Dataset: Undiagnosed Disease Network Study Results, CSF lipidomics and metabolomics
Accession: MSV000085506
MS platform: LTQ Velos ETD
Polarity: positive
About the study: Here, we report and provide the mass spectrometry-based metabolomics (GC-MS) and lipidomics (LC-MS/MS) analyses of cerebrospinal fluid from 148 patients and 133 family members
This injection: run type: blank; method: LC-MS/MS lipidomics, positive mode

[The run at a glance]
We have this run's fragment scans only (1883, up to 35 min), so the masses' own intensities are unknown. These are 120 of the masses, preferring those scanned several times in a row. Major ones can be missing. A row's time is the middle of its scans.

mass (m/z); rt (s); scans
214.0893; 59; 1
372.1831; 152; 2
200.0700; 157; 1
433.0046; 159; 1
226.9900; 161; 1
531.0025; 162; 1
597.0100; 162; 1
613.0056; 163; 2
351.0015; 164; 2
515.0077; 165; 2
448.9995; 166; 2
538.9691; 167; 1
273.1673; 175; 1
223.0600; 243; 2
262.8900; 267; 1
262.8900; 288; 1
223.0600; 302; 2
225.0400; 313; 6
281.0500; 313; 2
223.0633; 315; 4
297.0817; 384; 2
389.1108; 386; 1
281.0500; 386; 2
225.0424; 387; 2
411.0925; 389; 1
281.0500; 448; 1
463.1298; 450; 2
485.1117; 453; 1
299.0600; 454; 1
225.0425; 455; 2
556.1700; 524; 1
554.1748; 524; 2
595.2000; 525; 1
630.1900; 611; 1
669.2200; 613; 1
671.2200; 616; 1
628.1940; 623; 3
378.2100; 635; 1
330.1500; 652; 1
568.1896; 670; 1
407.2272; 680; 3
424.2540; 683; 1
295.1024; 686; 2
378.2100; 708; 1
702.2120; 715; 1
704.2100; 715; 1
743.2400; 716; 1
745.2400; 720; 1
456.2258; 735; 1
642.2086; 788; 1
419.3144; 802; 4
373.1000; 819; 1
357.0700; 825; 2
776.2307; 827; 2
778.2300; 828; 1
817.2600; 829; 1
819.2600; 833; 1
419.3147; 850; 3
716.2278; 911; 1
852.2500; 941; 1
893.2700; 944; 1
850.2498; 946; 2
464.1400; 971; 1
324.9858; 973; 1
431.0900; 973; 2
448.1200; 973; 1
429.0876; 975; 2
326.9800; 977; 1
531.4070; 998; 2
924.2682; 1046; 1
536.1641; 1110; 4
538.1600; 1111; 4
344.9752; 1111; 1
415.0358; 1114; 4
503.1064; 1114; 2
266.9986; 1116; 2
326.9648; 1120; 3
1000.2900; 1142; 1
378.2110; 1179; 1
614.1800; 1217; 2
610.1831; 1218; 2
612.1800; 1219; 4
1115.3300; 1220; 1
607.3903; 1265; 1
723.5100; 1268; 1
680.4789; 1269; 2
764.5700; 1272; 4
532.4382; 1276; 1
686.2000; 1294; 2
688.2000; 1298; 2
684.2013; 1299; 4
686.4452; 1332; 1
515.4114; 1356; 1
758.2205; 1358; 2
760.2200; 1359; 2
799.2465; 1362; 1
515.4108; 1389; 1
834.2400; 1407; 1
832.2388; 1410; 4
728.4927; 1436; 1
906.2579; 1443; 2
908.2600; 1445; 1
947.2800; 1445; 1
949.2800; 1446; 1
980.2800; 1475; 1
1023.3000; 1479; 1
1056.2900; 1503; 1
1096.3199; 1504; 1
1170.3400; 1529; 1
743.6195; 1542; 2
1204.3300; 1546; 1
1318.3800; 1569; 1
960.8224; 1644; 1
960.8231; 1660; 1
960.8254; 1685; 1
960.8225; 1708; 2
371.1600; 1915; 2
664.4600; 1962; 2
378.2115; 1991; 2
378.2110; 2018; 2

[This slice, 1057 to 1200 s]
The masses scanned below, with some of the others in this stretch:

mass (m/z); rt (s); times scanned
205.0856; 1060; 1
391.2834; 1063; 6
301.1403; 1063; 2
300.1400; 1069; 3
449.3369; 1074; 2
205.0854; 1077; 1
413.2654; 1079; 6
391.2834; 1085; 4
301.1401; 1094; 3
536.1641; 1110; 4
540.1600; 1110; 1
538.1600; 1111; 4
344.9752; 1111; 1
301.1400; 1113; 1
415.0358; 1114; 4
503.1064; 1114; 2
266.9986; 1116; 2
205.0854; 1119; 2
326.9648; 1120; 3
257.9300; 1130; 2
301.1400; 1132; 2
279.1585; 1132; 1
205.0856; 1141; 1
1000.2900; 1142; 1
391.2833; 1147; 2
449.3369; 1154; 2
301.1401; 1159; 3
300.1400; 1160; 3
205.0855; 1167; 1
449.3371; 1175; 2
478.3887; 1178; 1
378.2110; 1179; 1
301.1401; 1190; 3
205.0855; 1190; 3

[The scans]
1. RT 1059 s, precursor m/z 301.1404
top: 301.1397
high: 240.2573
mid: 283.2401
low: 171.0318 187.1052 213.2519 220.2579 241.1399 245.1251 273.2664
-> Best ion formula, uncertain: C16H22NaO4+. A better scan would help confirm this.

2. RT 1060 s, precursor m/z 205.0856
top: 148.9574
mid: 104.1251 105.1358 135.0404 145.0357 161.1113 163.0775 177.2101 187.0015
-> Best ion formula, uncertain: C12H13O3+. A better scan would help confirm this. Some main peaks are unassigned, so the spectrum may be mixed.

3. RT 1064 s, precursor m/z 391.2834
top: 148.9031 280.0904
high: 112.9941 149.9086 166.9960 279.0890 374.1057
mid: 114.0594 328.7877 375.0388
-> Best ion formula, uncertain: C24H39O4+. A better scan would help confirm this. Some main peaks are unassigned, so the spectrum may be mixed.

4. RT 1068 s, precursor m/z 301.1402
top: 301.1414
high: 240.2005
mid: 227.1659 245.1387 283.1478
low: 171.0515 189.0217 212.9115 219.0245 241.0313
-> The ion is C16H22NaO4+. This ion alone may not settle the call.

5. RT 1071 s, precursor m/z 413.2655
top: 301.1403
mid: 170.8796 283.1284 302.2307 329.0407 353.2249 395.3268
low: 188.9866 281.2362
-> Best ion formula, uncertain: C24H38NaO4+. Estimated probability 0.66. Likely class: Benzene and substituted derivatives.
Peaks: 301.1403: C16H22NaO4+ (loss of C8H16)
Chance of each structure for C24H38O4 [M+Na]+: Dioctyl Phthalate, CCCCCCCCOC(=O)c1ccccc1C(=O)OCCCCCCCC 8% | Diisooctyl phthalate, CC(C)CCCCCOC(=O)c1ccccc1C(=O)OCCCCCC(C)C 5% | none of these 87%

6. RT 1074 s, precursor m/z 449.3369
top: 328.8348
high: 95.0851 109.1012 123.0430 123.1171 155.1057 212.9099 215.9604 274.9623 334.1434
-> Fragments with one fitting formula: 123.1171 C9H15+, 109.1012 C8H13+. No formula scored well. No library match.

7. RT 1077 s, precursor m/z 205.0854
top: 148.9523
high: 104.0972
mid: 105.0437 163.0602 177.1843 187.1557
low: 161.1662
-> Best ion formula, uncertain: C12H13O3+. A better scan would help confirm this. Some main peaks are unassigned, so the spectrum may be mixed.

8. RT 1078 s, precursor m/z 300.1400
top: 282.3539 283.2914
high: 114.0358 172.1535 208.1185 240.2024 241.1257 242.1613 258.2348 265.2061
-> No formula scored well. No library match.

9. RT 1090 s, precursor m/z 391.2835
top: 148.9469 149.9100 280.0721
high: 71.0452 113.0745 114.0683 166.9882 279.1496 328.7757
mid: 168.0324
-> Best ion formula, uncertain: C24H39O4+. A better scan would help confirm this. Some main peaks are unassigned, so the spectrum may be mixed.

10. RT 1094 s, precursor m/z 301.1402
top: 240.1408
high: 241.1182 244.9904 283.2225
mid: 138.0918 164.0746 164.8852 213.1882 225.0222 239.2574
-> Best ion formula, uncertain: C16H22NaO4+. This ion alone may not settle the call.

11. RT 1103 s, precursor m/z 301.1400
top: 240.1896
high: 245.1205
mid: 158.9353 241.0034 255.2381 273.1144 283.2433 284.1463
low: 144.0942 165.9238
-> The ion is C16H22NaO4+. This ion alone may not settle the call.

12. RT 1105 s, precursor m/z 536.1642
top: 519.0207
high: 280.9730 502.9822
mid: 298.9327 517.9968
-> Likely siloxane background ion. A better scan would help confirm this. Estimated probability 0.93.

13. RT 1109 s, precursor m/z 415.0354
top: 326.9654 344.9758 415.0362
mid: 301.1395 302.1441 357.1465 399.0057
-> Likely inorganic or metal-containing ion. Estimated probability 0.80.

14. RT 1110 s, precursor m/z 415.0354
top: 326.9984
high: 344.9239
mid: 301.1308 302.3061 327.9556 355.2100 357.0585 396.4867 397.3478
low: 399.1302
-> Likely inorganic or metal-containing ion. A better scan would help confirm this. Estimated probability 0.78.

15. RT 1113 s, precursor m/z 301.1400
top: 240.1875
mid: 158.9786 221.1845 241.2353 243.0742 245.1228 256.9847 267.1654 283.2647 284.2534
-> Best ion formula, uncertain: C16H22NaO4+. This ion alone may not settle the call.

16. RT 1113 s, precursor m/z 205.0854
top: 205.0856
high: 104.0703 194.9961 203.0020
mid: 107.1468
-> The ion is C12H13O3+. A better scan would help confirm this.

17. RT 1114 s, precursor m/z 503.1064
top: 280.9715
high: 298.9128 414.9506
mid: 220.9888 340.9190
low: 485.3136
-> Likely siloxane background ion. A better scan would help confirm this. Estimated probability 0.93.

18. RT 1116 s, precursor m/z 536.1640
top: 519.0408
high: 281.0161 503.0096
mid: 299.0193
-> Likely siloxane background ion. A better scan would help confirm this. Estimated probability 0.93.

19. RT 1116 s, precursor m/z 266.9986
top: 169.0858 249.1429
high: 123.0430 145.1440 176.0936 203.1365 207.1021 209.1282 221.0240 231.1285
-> No formula scored well. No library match.

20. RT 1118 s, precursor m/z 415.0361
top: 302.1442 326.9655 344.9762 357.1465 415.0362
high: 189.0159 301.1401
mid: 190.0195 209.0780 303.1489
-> Likely inorganic or metal-containing ion. A better scan would help confirm this. Estimated probability 0.73.

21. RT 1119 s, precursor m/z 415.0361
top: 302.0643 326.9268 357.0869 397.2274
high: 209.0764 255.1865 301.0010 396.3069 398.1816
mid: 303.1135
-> Likely inorganic or metal-containing ion. A better scan would help confirm this. Estimated probability 0.74.

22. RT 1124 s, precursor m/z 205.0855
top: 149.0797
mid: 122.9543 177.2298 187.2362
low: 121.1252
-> Best ion formula, uncertain: C12H13O3+. A better scan would help confirm this. Some main peaks are unassigned, so the spectrum may be mixed.

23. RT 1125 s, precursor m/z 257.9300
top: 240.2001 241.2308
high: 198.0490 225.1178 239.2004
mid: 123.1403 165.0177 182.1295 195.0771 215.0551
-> No formula scored well. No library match.

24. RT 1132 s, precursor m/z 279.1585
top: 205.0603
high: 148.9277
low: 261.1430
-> The ion is C16H23O4+. A better scan would help confirm this. Some main peaks are unassigned, so the spectrum may be mixed.

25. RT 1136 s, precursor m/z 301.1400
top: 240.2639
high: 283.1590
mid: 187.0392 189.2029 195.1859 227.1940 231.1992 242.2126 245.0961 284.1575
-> The ion is C16H22NaO4+. This ion alone may not settle the call.

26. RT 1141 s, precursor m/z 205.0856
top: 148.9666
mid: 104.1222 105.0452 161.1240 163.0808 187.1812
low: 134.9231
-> Best ion formula, uncertain: C12H13O3+. A better scan would help confirm this. Some main peaks are unassigned, so the spectrum may be mixed.

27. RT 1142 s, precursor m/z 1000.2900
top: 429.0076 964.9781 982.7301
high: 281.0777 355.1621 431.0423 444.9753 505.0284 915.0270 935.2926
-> Likely siloxane background ion. A better scan would help confirm this. Estimated probability 0.93.

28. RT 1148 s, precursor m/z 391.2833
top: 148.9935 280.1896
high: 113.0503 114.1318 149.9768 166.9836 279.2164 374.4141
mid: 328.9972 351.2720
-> Best ion formula, uncertain: C24H39O4+. A better scan would help confirm this. Some main peaks are unassigned, so the spectrum may be mixed.

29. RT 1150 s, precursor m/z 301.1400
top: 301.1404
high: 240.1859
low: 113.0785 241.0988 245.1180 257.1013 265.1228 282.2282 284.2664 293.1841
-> The ion is C16H22NaO4+. This ion alone may not settle the call.

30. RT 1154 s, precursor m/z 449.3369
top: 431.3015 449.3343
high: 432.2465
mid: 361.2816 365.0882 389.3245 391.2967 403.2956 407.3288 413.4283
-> Mass differences fit C2H2O to 407.3288, C2H6O to 403.2956. No formula scored well. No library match.

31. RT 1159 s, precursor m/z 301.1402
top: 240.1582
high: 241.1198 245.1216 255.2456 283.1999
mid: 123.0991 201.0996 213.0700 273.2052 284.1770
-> The ion is C16H22NaO4+. This ion alone may not settle the call.

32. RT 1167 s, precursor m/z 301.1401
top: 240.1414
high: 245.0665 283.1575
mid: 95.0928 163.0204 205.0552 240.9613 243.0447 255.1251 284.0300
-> The ion is C16H22NaO4+. This ion alone may not settle the call.

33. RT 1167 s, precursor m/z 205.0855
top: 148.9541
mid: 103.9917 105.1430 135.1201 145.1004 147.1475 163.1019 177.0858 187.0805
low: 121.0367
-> Best ion formula, uncertain: C12H13O3+. A better scan would help confirm this. Some main peaks are unassigned, so the spectrum may be mixed.

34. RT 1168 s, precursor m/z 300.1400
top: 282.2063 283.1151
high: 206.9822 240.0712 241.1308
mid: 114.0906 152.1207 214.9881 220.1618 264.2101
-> Mass differences fit NH3 to 283.1151. No formula scored well. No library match.

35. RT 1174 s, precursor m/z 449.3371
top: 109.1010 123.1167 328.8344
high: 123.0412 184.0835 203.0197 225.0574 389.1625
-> Fragments with one fitting formula: 123.1167 C9H15+, 109.1010 C8H13+. No formula scored well. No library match.

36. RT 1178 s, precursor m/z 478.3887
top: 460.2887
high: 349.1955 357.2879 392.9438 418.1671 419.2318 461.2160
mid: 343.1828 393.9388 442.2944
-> Best ion formula, uncertain: C29H52NO4+. Some main peaks are unassigned, so the spectrum may be mixed.

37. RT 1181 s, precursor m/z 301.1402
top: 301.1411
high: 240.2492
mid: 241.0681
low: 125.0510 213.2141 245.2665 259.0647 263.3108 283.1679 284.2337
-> The ion is C16H22NaO4+. This ion alone may not settle the call.

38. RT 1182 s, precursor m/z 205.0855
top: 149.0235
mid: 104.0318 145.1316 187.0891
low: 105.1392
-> Likely formula C12H12O3 ([M+H]+, ion C12H13O3+). Estimated probability 0.73.
Peaks: 149.0235: C8H5O3+ (loss of C4H8)

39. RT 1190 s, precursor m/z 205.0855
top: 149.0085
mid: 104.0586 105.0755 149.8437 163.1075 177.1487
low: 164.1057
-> Best ion formula, uncertain: C12H13O3+. A better scan would help confirm this. Some main peaks are unassigned, so the spectrum may be mixed.

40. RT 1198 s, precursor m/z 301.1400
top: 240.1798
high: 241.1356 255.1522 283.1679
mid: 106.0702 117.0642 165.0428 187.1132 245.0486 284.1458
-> Best ion formula, uncertain: C16H22NaO4+. This ion alone may not settle the call.

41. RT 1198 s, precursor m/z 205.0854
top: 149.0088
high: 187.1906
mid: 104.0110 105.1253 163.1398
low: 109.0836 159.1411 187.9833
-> Best ion formula, uncertain: C12H13O3+. A better scan would help confirm this. Some main peaks are unassigned, so the spectrum may be mixed.

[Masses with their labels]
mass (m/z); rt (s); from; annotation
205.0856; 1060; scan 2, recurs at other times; tentatively C12H13O3+ (the spectrum may be mixed) (perhaps background, or a peak's tail)
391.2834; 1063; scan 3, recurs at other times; tentatively C24H39O4+ (the spectrum may be mixed) (perhaps background, or a peak's tail)
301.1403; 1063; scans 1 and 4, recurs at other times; tentatively C16H22NaO4+ (perhaps background, or a peak's tail)
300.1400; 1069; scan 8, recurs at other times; unassigned (perhaps background, or a peak's tail)
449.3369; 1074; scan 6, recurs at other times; unassigned (perhaps background, or a peak's tail)
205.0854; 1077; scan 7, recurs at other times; tentatively C12H13O3+ (the spectrum may be mixed) (perhaps background, or a peak's tail)
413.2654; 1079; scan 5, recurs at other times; tentatively C24H38NaO4+ (perhaps background, or a peak's tail)
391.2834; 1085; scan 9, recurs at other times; tentatively C24H39O4+ (the spectrum may be mixed) (perhaps background, or a peak's tail)
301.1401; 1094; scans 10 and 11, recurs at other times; tentatively C16H22NaO4+ (perhaps background, or a peak's tail)
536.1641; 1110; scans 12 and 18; probably a siloxane background ion
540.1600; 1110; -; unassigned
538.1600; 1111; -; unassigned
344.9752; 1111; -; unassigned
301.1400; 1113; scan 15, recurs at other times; tentatively C16H22NaO4+ (perhaps background, or a peak's tail)
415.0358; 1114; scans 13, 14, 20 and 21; probably an inorganic or metal-containing ion
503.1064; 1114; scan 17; probably a siloxane background ion
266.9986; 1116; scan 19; unassigned
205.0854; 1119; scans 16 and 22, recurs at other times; probably C12H13O3+ (perhaps background, or a peak's tail)
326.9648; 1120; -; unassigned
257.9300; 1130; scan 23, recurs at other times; unassigned (perhaps background, or a peak's tail)
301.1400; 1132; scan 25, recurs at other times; probably C16H22NaO4+ (perhaps background, or a peak's tail)
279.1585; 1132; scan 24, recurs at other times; probably C16H23O4+ (the spectrum may be mixed) (perhaps background, or a peak's tail)
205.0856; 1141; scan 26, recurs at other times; tentatively C12H13O3+ (the spectrum may be mixed) (perhaps background, or a peak's tail)
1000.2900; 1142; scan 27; probably a siloxane background ion
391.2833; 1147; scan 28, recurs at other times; tentatively C24H39O4+ (the spectrum may be mixed) (perhaps background, or a peak's tail)
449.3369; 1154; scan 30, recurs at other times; unassigned (perhaps background, or a peak's tail)
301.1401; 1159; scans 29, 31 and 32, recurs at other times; probably C16H22NaO4+ (perhaps background, or a peak's tail)
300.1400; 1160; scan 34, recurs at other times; unassigned (perhaps background, or a peak's tail)
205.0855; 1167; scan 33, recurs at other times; tentatively C12H13O3+ (the spectrum may be mixed) (perhaps background, or a peak's tail)
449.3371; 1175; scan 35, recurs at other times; unassigned (perhaps background, or a peak's tail)
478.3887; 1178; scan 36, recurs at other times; tentatively C29H52NO4+ (the spectrum may be mixed) (perhaps background, or a peak's tail)
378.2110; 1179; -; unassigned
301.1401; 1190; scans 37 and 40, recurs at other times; probably C16H22NaO4+ (perhaps background, or a peak's tail)
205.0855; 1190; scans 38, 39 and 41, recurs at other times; probably C12H12O3 [M+H]+ (perhaps background, or a peak's tail)